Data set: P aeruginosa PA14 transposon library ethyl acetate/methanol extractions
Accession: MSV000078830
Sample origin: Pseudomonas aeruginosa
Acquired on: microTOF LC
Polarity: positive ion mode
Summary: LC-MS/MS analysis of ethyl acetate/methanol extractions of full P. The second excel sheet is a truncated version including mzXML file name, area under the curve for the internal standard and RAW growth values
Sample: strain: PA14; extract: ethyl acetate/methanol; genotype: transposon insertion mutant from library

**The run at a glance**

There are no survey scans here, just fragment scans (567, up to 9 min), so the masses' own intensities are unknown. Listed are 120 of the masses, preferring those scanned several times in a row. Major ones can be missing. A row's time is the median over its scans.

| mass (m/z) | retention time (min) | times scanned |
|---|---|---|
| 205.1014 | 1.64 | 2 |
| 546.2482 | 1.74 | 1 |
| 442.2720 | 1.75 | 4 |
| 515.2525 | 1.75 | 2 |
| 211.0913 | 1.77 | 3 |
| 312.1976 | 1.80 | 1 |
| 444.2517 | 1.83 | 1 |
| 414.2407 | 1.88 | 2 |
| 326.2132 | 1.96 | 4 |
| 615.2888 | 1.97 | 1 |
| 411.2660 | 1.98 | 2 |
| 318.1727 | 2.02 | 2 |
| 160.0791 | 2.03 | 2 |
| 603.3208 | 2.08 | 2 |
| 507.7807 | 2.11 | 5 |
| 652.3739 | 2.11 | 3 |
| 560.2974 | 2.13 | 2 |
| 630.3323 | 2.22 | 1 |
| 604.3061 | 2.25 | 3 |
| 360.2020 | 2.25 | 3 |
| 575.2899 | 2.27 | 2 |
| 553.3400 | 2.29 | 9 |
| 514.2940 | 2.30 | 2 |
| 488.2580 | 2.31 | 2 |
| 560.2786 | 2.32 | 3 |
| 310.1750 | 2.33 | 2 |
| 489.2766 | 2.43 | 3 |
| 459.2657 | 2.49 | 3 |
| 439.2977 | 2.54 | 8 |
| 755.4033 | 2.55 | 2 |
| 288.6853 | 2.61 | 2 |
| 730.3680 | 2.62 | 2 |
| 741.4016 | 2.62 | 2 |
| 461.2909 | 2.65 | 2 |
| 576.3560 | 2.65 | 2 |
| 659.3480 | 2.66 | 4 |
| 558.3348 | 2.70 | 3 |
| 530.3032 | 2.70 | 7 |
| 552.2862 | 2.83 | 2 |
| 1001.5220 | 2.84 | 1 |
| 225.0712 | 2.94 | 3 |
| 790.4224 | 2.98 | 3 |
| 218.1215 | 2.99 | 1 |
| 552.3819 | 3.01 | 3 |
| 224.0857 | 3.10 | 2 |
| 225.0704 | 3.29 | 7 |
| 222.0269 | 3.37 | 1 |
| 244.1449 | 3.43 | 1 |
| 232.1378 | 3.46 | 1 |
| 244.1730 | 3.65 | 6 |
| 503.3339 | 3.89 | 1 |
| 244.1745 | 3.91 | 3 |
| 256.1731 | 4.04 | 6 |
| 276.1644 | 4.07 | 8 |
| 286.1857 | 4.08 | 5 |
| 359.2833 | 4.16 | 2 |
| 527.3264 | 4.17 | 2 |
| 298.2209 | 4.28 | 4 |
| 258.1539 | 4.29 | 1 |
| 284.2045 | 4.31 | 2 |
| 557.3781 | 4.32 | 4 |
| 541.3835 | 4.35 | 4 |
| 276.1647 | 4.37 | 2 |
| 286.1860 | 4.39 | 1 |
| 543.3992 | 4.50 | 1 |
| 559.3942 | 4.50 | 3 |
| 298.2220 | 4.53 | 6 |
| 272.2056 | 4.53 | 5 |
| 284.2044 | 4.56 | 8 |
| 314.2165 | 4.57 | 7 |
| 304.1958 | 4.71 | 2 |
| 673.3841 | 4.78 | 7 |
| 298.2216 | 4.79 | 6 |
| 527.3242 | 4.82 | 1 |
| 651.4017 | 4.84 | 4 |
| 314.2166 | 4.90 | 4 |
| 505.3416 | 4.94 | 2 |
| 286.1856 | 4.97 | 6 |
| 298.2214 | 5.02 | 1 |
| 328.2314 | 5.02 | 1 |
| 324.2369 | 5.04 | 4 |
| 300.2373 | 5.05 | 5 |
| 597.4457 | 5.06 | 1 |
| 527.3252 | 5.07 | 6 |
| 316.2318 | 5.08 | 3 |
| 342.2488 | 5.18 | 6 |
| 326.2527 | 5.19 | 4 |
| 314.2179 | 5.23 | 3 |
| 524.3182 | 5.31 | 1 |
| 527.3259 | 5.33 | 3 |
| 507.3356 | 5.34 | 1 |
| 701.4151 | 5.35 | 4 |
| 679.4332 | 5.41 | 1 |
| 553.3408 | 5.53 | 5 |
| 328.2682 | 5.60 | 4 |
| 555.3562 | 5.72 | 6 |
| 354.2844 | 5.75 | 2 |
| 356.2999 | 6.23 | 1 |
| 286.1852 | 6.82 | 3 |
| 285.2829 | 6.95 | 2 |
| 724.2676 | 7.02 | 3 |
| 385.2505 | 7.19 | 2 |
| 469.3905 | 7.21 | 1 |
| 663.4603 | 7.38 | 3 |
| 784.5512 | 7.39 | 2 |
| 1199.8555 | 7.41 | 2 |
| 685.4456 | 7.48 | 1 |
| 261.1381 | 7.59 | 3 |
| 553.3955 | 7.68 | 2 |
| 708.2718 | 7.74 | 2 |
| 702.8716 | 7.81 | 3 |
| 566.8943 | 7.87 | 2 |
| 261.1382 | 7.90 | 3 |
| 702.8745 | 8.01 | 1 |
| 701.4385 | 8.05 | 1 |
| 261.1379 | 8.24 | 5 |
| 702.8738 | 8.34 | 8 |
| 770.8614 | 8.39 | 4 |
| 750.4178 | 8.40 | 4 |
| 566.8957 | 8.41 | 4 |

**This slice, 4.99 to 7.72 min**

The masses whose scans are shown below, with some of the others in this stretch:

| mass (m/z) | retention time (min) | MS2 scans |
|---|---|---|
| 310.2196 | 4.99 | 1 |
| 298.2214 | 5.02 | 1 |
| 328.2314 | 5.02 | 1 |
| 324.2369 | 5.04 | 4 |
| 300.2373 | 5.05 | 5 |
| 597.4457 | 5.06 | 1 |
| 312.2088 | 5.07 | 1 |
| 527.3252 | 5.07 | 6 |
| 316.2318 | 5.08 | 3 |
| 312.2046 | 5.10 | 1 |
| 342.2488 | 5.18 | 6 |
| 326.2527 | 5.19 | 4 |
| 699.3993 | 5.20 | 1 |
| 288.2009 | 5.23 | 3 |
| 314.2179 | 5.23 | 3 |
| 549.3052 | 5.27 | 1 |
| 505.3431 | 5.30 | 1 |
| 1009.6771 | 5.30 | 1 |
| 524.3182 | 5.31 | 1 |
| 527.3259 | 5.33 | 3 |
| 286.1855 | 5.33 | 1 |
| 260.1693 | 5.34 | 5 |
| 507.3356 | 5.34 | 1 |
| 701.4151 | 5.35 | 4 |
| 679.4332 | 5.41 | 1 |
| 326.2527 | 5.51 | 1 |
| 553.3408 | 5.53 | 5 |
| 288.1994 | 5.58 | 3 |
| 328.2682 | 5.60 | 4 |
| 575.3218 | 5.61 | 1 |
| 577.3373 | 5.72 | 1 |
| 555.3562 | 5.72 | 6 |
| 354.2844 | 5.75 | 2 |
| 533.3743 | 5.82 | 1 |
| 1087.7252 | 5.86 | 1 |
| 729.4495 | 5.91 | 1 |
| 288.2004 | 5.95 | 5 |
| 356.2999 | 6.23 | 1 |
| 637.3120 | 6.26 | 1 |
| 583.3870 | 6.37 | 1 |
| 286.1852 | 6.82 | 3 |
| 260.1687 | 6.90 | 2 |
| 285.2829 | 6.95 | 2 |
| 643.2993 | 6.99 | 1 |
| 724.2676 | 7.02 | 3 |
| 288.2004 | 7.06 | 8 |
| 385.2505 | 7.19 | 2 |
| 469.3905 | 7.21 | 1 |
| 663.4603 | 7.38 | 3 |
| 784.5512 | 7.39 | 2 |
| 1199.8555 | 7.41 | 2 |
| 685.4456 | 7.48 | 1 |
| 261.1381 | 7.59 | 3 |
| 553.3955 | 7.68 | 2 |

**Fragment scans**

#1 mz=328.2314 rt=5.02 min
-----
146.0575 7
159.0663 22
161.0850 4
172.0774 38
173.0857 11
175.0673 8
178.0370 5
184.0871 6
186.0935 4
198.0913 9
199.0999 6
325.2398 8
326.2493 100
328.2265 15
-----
Ion C21H30NO2+, likely [M+H]+ of C21H29NO2; structure open. Some main peaks are unassigned, so the spectrum may be mixed.

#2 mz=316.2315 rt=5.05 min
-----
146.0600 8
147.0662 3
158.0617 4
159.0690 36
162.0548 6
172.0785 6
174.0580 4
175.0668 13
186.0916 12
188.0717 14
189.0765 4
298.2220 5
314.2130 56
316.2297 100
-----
Ion C20H30NO2+, likely [M+H]+ of C20H29NO2; structure open.

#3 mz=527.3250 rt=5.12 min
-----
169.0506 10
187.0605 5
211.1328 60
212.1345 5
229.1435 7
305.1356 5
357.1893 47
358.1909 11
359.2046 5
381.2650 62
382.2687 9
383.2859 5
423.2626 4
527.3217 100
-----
Likely Rha-C10-C10, CCCCCCCC(CC(=O)O)OC(=O)CC(CCCCCCC)OC1OC(C)C(O)C(O)C1O or a close isomer (C26H48O9, [M+Na]+). (p = 0.78).
Assigned peaks:
169.0506 C8H9O4+
187.0605 C8H11O5+
423.2626 C20H39O9+ (loss of C6H9Na)
527.3217 C26H48NaO9+ (precursor)

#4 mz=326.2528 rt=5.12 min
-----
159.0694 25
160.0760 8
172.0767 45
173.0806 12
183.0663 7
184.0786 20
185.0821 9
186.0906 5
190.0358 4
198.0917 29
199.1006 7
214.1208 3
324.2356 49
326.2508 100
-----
Ion C22H32NO+, likely [M+H]+ of C22H31NO; structure open. (p = 0.93). Class: Quinolines and derivatives.
Assigned peaks:
160.0760 C10H10NO+ (loss of C12H22)
172.0767 C11H10NO+ (loss of C11H22)
186.0906 C12H12NO+ (loss of C10H20)
198.0917 C13H12NO+ (loss of C9H20)
214.1208 C14H16NO+ (loss of C8H16)
326.2508 C22H32NO+ (precursor)

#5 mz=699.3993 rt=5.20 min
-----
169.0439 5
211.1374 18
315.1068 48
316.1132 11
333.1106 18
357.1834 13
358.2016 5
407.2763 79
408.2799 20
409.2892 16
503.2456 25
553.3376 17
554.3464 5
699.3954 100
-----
Ion C34H60NaO13+, likely [M+Na]+ of C34H60O13; structure open. (p = 0.95). Class: Fatty Acyls.
Possible structures for C34H60O13 [M+Na]+ (probability):
0.12 CCCCCCCC=CC(CC(=O)O)OC(=O)CC(CCCCCCC)OC1OC(C)C(O)C(O)C1OC1OC(C)C(O)C(O)C1O (in silico)
0.88 none of these
Assigned peaks:
409.2892 C22H42NaO5+
699.3954 C34H60NaO13+ (precursor)

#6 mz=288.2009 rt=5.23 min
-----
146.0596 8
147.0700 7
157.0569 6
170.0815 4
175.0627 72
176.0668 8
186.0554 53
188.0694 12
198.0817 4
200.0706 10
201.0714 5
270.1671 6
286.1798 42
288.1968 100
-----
Reads as magnesium adduct ion (MgC14H29N2ONa+). (p = 0.58)

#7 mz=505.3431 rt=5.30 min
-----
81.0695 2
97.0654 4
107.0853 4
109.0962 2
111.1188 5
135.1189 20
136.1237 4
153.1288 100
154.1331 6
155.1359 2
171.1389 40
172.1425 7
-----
Likely Rha-C10-C10, CCCCCCCC(CC(=O)O)OC(=O)CC(CCCCCCC)OC1OC(C)C(O)C(O)C1O or a close isomer (C26H48O9, [M+H]+). (p = 0.80).
Assigned peaks:
97.0654 C6H9O+
153.1288 C10H17O+
171.1389 C10H19O2+

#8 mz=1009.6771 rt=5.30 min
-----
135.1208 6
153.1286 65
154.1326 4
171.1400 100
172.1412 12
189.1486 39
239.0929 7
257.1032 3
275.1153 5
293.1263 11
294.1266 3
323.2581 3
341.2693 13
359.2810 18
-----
Appears at about the same time as scan 7, and the two masses fit one molecule, C26H48O9, as [M+H]+ there and [2M+H]+ here. [2M+H]+ of C26H48O9; a weak lead is Rha-C10-C10, CCCCCCCC(CC(=O)O)OC(=O)CC(CCCCCCC)OC1OC(C)C(O)C(O)C1O or something close to it. This ion alone may not settle the call. (p = 0.66).
Assigned peaks:
153.1286 C10H17O+
171.1400 C10H19O2+
189.1486 C10H21O3+
239.0929 C12H15O5+
275.1153 C12H19O7+
293.1263 C12H21O8+
341.2693 C20H37O4+
359.2810 C20H39O5+

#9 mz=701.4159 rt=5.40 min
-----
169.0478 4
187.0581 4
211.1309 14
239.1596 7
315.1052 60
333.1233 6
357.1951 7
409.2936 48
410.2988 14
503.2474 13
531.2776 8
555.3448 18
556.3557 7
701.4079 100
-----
[M+Na]+ of C34H62O13; a weak lead is CCCCCCCCCC(CC(=O)O)OC(=O)CC(CCCCCCC)OC1OC(C)C(O)C(O)C1OC1OC(C)C(O)C(O)C1O or something close to it. (p = 0.52). Class: Fatty Acyls.
Possible structures for C34H62O13 [M+Na]+ (probability):
0.38 CCCCCCCCCC(CC(=O)O)OC(=O)CC(CCCCCCC)OC1OC(C)C(O)C(O)C1OC1OC(C)C(O)C(O)C1O
0.62 none of these
Assigned peaks:
239.1596 C12H24NaO3+
555.3448 C28H52NaO9+ (loss of C6H10O4)
701.4079 C34H62NaO13+ (precursor)

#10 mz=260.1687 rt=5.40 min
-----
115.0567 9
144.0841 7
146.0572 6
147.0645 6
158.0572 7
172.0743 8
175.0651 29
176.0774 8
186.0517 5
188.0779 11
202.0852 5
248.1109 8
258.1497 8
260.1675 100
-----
Reads as calcium adduct ion (CaC15H26N+). A better scan would help confirm this. (p = 0.73)

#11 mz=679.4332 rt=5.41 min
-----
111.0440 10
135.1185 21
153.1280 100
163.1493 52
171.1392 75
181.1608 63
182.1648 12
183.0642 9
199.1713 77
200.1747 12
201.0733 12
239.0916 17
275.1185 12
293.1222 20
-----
Comes out with scan 9, and together they fit one molecule, C34H62O13, as [M+Na]+ there and [M+H]+ here. Without that clue: [M+H]+ of C34H62O13; a weak lead is CCCCCCCCCC(CC(=O)OC(CCCCCCC)CC(=O)O)OC1OC(C)C(O)C(O)C1OC1OC(C)C(O)C(O)C1O or something close to it. (p = 0.52). Class: Fatty Acyls.
Possible structures for C34H62O13 [M+H]+ (probability):
0.18 CCCCCCCCCC(CC(=O)OC(CCCCCCC)CC(=O)O)OC1OC(C)C(O)C(O)C1OC1OC(C)C(O)C(O)C1O
0.14 CCCCCCCCCC(CC(=O)O)OC(=O)CC(CCCCCCC)OC1OC(C)C(O)C(O)C1OC1OC(C)C(O)C(O)C1O
0.68 none of these
Assigned peaks:
111.0440 C6H7O2+
135.1185 C10H15+
153.1280 C10H17O+
163.1493 C12H19+
171.1392 C10H19O2+
181.1608 C12H21O+
183.0642 C9H11O4+
199.1713 C12H23O2+
201.0733 C9H13O5+
239.0916 C12H15O5+
293.1222 C12H21O8+

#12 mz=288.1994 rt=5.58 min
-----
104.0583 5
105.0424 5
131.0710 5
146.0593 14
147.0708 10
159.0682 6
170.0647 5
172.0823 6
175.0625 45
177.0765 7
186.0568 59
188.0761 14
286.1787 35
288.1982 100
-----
Composition C18H26NO2+; not identified further. A better scan would help confirm this.

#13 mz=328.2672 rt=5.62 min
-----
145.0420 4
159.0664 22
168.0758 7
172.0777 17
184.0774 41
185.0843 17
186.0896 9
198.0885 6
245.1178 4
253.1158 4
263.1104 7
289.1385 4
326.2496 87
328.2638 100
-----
Composition C22H34NO+; not identified further.

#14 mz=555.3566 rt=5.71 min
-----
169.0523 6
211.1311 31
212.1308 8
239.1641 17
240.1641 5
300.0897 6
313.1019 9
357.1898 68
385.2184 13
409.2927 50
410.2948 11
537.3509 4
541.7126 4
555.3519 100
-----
[M+Na]+ of C28H52O9; a weak lead is CCCCCCCCCC(CC(=O)O)OC(=O)CC(CCCCCCC)OC1OC(C)C(O)C(O)C1O or something close to it. (p = 0.52). Class: Fatty Acyls.
Possible structures for C28H52O9 [M+Na]+ (probability):
0.40 CCCCCCCCCC(CC(=O)O)OC(=O)CC(CCCCCCC)OC1OC(C)C(O)C(O)C1O
0.15 CCCCCCCCCC(CC(=O)OC(CCCCCCC)CC(=O)O)OC1OC(C)C(O)C(O)C1O
0.45 none of these
Assigned peaks:
409.2927 C22H42NaO5+ (loss of C6H10O4)
555.3519 C28H52NaO9+ (precursor)

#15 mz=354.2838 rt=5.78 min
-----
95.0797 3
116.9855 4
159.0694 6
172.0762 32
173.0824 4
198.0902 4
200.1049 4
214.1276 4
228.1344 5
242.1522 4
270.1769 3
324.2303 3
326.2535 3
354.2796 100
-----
Ion formula probably C24H36NO+. A better scan would help confirm this. (p = 0.79).
Possible structures for C24H35NO [M+H]+ (probability):
0.05 1-methyl-2-[(Z)-tetradec-3-enyl]quinolin-4-one, CCCCCCCCCCC=CCCc1cc(=O)c2ccccc2n1C
0.05 1-methyl-2-[(Z)-tetradec-4-enyl]quinolin-4-one, CCCCCCCCCC=CCCCc1cc(=O)c2ccccc2n1C
0.04 1-methyl-2-[(Z)-tetradec-5-enyl]quinolin-4-one, CCCCCCCCC=CCCCCc1cc(=O)c2ccccc2n1C
0.04 1-methyl-2-[(Z)-tetradec-8-enyl]quinolin-4-one, CCCCCC=CCCCCCCCc1cc(=O)c2ccccc2n1C
0.82 none of these
Assigned peaks:
172.0762 C11H10NO+ (loss of C13H26)
198.0902 C13H12NO+ (loss of C11H24)
200.1049 C13H14NO+ (loss of C11H22)
242.1522 C16H20NO+ (loss of C8H16)
324.2303 C22H30NO+ (loss of C2H6)
354.2796 C24H36NO+ (precursor)

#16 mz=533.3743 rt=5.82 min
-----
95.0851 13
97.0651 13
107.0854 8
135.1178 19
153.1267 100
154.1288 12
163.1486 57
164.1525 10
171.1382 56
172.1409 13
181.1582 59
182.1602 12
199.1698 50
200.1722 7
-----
[M+H]+ of C28H52O9; a weak lead is CCCCCCCCCC(CC(=O)OC(CCCCCCC)CC(=O)O)OC1OC(C)C(O)C(O)C1O or something close to it. (p = 0.52). Class: Fatty Acyls.
Possible structures for C28H52O9 [M+H]+ (probability):
0.26 CCCCCCCCCC(CC(=O)OC(CCCCCCC)CC(=O)O)OC1OC(C)C(O)C(O)C1O
0.18 CCCCCCCCCC(CC(=O)O)OC(=O)CC(CCCCCCC)OC1OC(C)C(O)C(O)C1O
0.56 none of these
Assigned peaks:
95.0851 C7H11+
97.0651 C6H9O+
107.0854 C8H11+
135.1178 C10H15+
153.1267 C10H17O+
163.1486 C12H19+
171.1382 C10H19O2+
181.1582 C12H21O+
199.1698 C12H23O2+

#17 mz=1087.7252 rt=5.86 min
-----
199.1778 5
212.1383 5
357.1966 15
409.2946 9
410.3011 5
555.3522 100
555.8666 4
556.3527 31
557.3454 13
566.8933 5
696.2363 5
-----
Elutes with scan 16, and the two masses fit one molecule, C28H52O9, as [M+H]+ there and [2M+Na]+ here. That would make the ion C56H104NaO18+.

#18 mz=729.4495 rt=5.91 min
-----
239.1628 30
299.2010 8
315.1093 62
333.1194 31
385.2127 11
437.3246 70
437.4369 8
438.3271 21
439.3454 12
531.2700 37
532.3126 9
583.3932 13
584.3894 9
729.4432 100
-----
Ion C36H66NaO13+, likely [M+Na]+ of C36H66O13; structure open. A better scan would help confirm this. (p = 0.74).
Possible structures for C36H66O13 [M+Na]+ (probability):
0.35 CCCCCCCCCC(CC(=O)O)OC(=O)CC(CCCCCCCCC)OC1OC(C)C(O)C(O)C1OC1OC(C)C(O)C(O)C1O
0.65 none of these
Assigned peaks:
315.1093 C14H19O8+
437.4369 C29H57O2+
439.3454 C26H47O5+
729.4432 C36H66NaO13+ (precursor)

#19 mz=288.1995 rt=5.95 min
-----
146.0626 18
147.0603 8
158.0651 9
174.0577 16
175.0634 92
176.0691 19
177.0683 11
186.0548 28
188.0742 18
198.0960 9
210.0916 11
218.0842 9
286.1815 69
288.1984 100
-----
Reads as calcium adduct ion (CaC17H30N+). (p = 0.56)

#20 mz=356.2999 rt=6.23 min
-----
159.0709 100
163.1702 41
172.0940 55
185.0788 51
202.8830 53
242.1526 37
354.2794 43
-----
Ion formula probably C24H38NO+. A better scan would help confirm this.

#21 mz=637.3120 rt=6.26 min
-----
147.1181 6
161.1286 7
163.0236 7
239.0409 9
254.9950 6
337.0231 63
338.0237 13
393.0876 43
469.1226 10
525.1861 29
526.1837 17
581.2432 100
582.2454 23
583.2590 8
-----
Ion C33H51O8P2+, likely [M+H]+ of C33H50O8P2; structure open. A better scan would help confirm this. (p = 0.70).
Possible structures for C33H50O8P2 [M+H]+ (probability):
0.30 CC(C)(C)c1ccc(OP2(=O)OCC3(CO2)COP(=O)(Oc2ccc(C(C)(C)C)cc2C(C)(C)C)OC3)c(C(C)(C)C)c1
0.70 none of these
Assigned peaks:
147.1181 C11H15+
393.0876 C15H23O8P2+
469.1226 C21H27O8P2+ (loss of C12H24)
525.1861 C25H35O8P2+ (loss of C8H16)
581.2432 C29H43O8P2+ (loss of C4H8)
583.2590 C29H45O8P2+ (loss of C4H6)

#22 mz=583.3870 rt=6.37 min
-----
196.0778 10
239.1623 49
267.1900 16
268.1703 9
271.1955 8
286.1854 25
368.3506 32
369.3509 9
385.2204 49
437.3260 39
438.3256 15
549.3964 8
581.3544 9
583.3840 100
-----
Ion C30H56NaO9+, likely [M+Na]+ of C30H56O9; structure open. (p = 0.91). Class: Fatty Acyls. A better scan would help confirm this.
Possible structures for C30H56O9 [M+Na]+ (probability):
0.45 CCCCCCCCCC(CC(=O)O)OC(=O)CC(CCCCCCCCC)OC1OC(C)C(O)C(O)C1O
0.55 none of these
Assigned peaks:
267.1900 C14H28NaO3+
583.3840 C30H56NaO9+ (precursor)

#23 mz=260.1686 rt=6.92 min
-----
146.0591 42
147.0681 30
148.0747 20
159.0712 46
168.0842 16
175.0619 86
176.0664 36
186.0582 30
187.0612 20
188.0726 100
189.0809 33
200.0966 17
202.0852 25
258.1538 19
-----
Ion C16H22NO2+, likely [M+H]+ of C16H21NO2; structure open. (p = 0.72).
Possible structures for C16H21NO2 [M+H]+ (probability):
0.23 2-heptyl-3-hydroxy-4(1H)-Quinolone, CCCCCCCc1nc2ccccc2c(O)c1O
0.77 none of these
Assigned peaks:
146.0591 C9H8NO+ (loss of C7H14O)
148.0747 C9H10NO+ (loss of C7H12O)
188.0726 C11H10NO2+ (loss of C5H12)
202.0852 C12H12NO2+ (loss of C4H10)

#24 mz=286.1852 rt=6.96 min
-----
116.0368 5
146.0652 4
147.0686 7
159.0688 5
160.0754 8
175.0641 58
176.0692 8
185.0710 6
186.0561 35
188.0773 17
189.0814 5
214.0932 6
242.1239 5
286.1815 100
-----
Reads as calcium adduct ion (CaC15H29NNa+). A better scan would help confirm this. (p = 0.66)

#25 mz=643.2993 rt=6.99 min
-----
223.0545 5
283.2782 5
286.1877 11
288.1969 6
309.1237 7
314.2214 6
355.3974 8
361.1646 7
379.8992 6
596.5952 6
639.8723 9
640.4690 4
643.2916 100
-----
Ion formula probably C33H50NaO7P2+. This ion alone may not settle the call.

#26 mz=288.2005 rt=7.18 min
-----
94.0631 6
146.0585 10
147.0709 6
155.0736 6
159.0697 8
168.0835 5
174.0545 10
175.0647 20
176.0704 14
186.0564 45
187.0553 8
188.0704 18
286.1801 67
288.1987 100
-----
Reads as calcium adduct ion (CaC17H30N+). (p = 0.56)

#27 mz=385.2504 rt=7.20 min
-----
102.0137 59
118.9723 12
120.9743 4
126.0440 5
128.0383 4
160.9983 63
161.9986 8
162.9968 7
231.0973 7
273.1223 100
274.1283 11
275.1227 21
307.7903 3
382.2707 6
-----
Ion C19H37N4S2+, likely [M+H]+ of C19H36N4S2; structure open. (p = 0.81).
Possible structures for C19H36N4S2 [M+H]+ (probability):
0.23 4,6-bis(octylsulfanyl)-1,3,5-triazin-2-amine, CCCCCCCCSc1nc(N)nc(SCCCCCCCC)n1
0.09 6-(dioctylamino)-1H-1,3,5-triazine-2,4-dithione, CCCCCCCCN(CCCCCCCC)c1nc(=S)[nH]c(=S)[nH]1
0.07 CCCCC(CC)CSc1nc(N)nc(SCC(CC)CCCC)n1 (in silico)
0.03 6-[bis(2-ethylhexyl)amino]-1H-1,3,5-triazine-2,4-dithione, CCCCC(CC)CN(CC(CC)CCCC)c1nc(=S)[nH]c(=S)[nH]1
0.58 none of these
Assigned peaks:
118.9723 C2H3N2S2+
231.0973 C10H19N2S2+ (loss of C9H18N2)
273.1223 C11H21N4S2+ (loss of C8H16)

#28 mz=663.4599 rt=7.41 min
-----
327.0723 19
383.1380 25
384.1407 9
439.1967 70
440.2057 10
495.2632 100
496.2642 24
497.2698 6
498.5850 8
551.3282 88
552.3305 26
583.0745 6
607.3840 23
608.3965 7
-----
Likely Tris(2,4-di-tert-butylphenyl)phosphate, CC(C)(C)c1ccc(OP(=O)(Oc2ccc(C(C)(C)C)cc2C(C)(C)C)Oc2ccc(C(C)(C)C)cc2C(C)(C)C)c(C(C)(C)C)c1 (C42H63O4P, [M+H]+). (p = 0.83).
Possible structures for C42H63O4P [M+H]+ (probability):
0.83 Tris(2,4-di-tert-butylphenyl)phosphate, CC(C)(C)c1ccc(OP(=O)(Oc2ccc(C(C)(C)C)cc2C(C)(C)C)Oc2ccc(C(C)(C)C)cc2C(C)(C)C)c(C(C)(C)C)c1
0.17 none of these
Assigned peaks:
383.1380 C22H24O4P+
495.2632 C30H40O4P+ (loss of C12H24)
551.3282 C34H48O4P+ (loss of C8H16)
607.3840 C38H56O4P+ (loss of C4H8)

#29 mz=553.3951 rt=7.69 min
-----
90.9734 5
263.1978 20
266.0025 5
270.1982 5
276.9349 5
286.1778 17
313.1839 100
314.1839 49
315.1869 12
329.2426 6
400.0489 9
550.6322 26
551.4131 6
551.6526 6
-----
Ion formula probably C30H58NaO5S+. (p = 0.67).
Possible structures for C30H58O5S [M+Na]+ (probability):
0.35 Didodecyl 3,3'-sulphinylbispropionate, CCCCCCCCCCCCOC(=O)CC[S+]([O-])CCC(=O)OCCCCCCCCCCCC
0.65 none of these

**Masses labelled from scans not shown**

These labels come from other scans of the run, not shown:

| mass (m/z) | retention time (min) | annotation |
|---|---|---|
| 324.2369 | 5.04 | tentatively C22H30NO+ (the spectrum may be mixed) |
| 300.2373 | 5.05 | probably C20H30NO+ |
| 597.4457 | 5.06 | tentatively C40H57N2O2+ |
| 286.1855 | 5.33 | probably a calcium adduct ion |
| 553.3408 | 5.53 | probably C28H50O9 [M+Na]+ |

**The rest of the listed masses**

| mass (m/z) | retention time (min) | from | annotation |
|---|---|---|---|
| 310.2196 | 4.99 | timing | probably [M+H-H2O]+ of the molecule that gives 328.2314 (C21H29NO2) |
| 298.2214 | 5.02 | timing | probably [M+H-H2O]+ of the molecule that gives 316.2318 (C20H29NO2) |
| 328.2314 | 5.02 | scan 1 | probably C21H29NO2 [M+H]+ (the spectrum may be mixed) |
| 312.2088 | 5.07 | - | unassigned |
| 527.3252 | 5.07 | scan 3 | likely Rha-C10-C10 or an isomer, C26H48O9 [M+Na]+ |
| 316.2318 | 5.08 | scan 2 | probably C20H29NO2 [M+H]+ |
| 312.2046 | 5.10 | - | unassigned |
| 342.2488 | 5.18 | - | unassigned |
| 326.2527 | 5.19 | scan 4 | probably C22H31NO [M+H]+ |
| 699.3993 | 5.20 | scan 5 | probably C34H60O13 [M+Na]+ |
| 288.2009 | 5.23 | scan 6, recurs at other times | probably a magnesium adduct ion (perhaps background, or a peak's tail) |
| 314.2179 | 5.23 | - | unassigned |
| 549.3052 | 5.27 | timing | probably [M+2Na-H]+ of the molecule that gives 505.3431 (likely Rha-C10-C10 or an isomer) |
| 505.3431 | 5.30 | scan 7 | likely Rha-C10-C10 or an isomer, C26H48O9 [M+H]+ |
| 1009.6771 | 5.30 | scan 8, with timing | probably [2M+H]+ of the molecule that gives 505.3431 (likely Rha-C10-C10 or an isomer) |
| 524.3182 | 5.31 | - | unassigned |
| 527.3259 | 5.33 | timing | probably [M+Na]+ of the molecule that gives 505.3431 (likely Rha-C10-C10 or an isomer) |
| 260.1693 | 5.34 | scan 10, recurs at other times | probably a calcium adduct ion (perhaps background, or a peak's tail) |
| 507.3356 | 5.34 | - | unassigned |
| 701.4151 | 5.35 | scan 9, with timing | tentatively CCCCCCCCCC(CC(=O)O)OC(=O)CC(CCCCCCC)OC1OC(C)C(O)C(O)C1OC1OC(C)C(O)C(O)C1O or an isomer, C34H62O13 [M+Na]+, though it may just be [M+Na]+ of the molecule that gives 679.4332 (C34H62O13) |
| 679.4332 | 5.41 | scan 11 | tentatively CCCCCCCCCC(CC(=O)OC(CCCCCCC)CC(=O)O)OC1OC(C)C(O)C(O)C1OC1OC(C)C(O)C(O)C1O or an isomer, C34H62O13 [M+H]+ |
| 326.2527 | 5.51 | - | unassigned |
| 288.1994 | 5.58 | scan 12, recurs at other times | probably C18H26NO2+ (perhaps background, or a peak's tail) |
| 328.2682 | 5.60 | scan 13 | probably C22H34NO+ |
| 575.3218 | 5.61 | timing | probably [M+2Na-H]+ of the molecule that gives 553.3408 (C28H50O9) |
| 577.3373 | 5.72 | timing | probably [M+2Na-H]+ of the molecule that gives 555.3562 (C28H52O9) |
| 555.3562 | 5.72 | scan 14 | tentatively CCCCCCCCCC(CC(=O)O)OC(=O)CC(CCCCCCC)OC1OC(C)C(O)C(O)C1O or an isomer, C28H52O9 [M+Na]+ |
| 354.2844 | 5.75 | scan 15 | tentatively C24H36NO+ |
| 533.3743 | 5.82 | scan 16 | tentatively CCCCCCCCCC(CC(=O)OC(CCCCCCC)CC(=O)O)OC1OC(C)C(O)C(O)C1O or an isomer, C28H52O9 [M+H]+ |
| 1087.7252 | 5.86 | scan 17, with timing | probably [2M+Na]+ of the molecule that gives 533.3743 (C28H52O9) |
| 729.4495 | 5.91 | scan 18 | probably C36H66O13 [M+Na]+ |
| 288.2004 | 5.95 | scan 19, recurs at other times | probably a calcium adduct ion (perhaps background, or a peak's tail) |
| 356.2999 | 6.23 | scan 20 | tentatively C24H38NO+ |
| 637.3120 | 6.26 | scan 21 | probably C33H50O8P2 [M+H]+ |
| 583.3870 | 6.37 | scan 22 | probably C30H56O9 [M+Na]+ |
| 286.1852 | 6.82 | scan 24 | probably a calcium adduct ion |
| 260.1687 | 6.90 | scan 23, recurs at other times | probably C16H21NO2 [M+H]+ (perhaps background, or a peak's tail) |
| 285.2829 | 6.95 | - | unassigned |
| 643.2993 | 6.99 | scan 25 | tentatively C33H50NaO7P2+ |
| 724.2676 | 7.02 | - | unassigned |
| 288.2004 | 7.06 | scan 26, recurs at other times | probably a calcium adduct ion (perhaps background, or a peak's tail) |
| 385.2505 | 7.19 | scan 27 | probably C19H36N4S2 [M+H]+ |
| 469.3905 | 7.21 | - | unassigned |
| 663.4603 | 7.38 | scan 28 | likely Tris(2,4-di-tert-butylphenyl)phosphate, C42H63O4P [M+H]+, usually a lab contaminant |
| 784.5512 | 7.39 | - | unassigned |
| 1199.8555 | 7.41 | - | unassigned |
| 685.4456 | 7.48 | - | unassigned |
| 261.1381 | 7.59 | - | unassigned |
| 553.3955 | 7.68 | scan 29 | tentatively C30H58NaO5S+ |

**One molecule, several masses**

- At 5.02 min, 2 masses probably come from one molecule, C21H29NO2: 328.2314 [M+H]+ and 310.2196 [M+H-H2O]+.
- At 5.08 min, 2 masses probably come from one molecule, C20H29NO2: 316.2318 [M+H]+ and 298.2214 [M+H-H2O]+.
- At 5.30 min, 4 masses probably come from one molecule, likely Rha-C10-C10 or an isomer (C26H48O9): 505.3431 [M+H]+, 527.3259 [M+Na]+, 549.3052 [M+2Na-H]+ and 1009.6771 [2M+H]+.
- At 5.53 min, 2 masses probably come from one molecule, C28H50O9: 553.3408 [M+Na]+ and 575.3218 [M+2Na-H]+.
- At 5.72 min, 2 masses probably come from one molecule, tentatively CCCCCCCCCC(CC(=O)O)OC(=O)CC(CCCCCCC)OC1OC(C)C(O)C(O)C1O or an isomer (C28H52O9): 555.3562 [M+Na]+ and 577.3373 [M+2Na-H]+.
- At 5.82 min, 2 masses probably come from one molecule, tentatively CCCCCCCCCC(CC(=O)OC(CCCCCCC)CC(=O)O)OC1OC(C)C(O)C(O)C1O or an isomer (C28H52O9): 533.3743 [M+H]+ and 1087.7252 [2M+Na]+.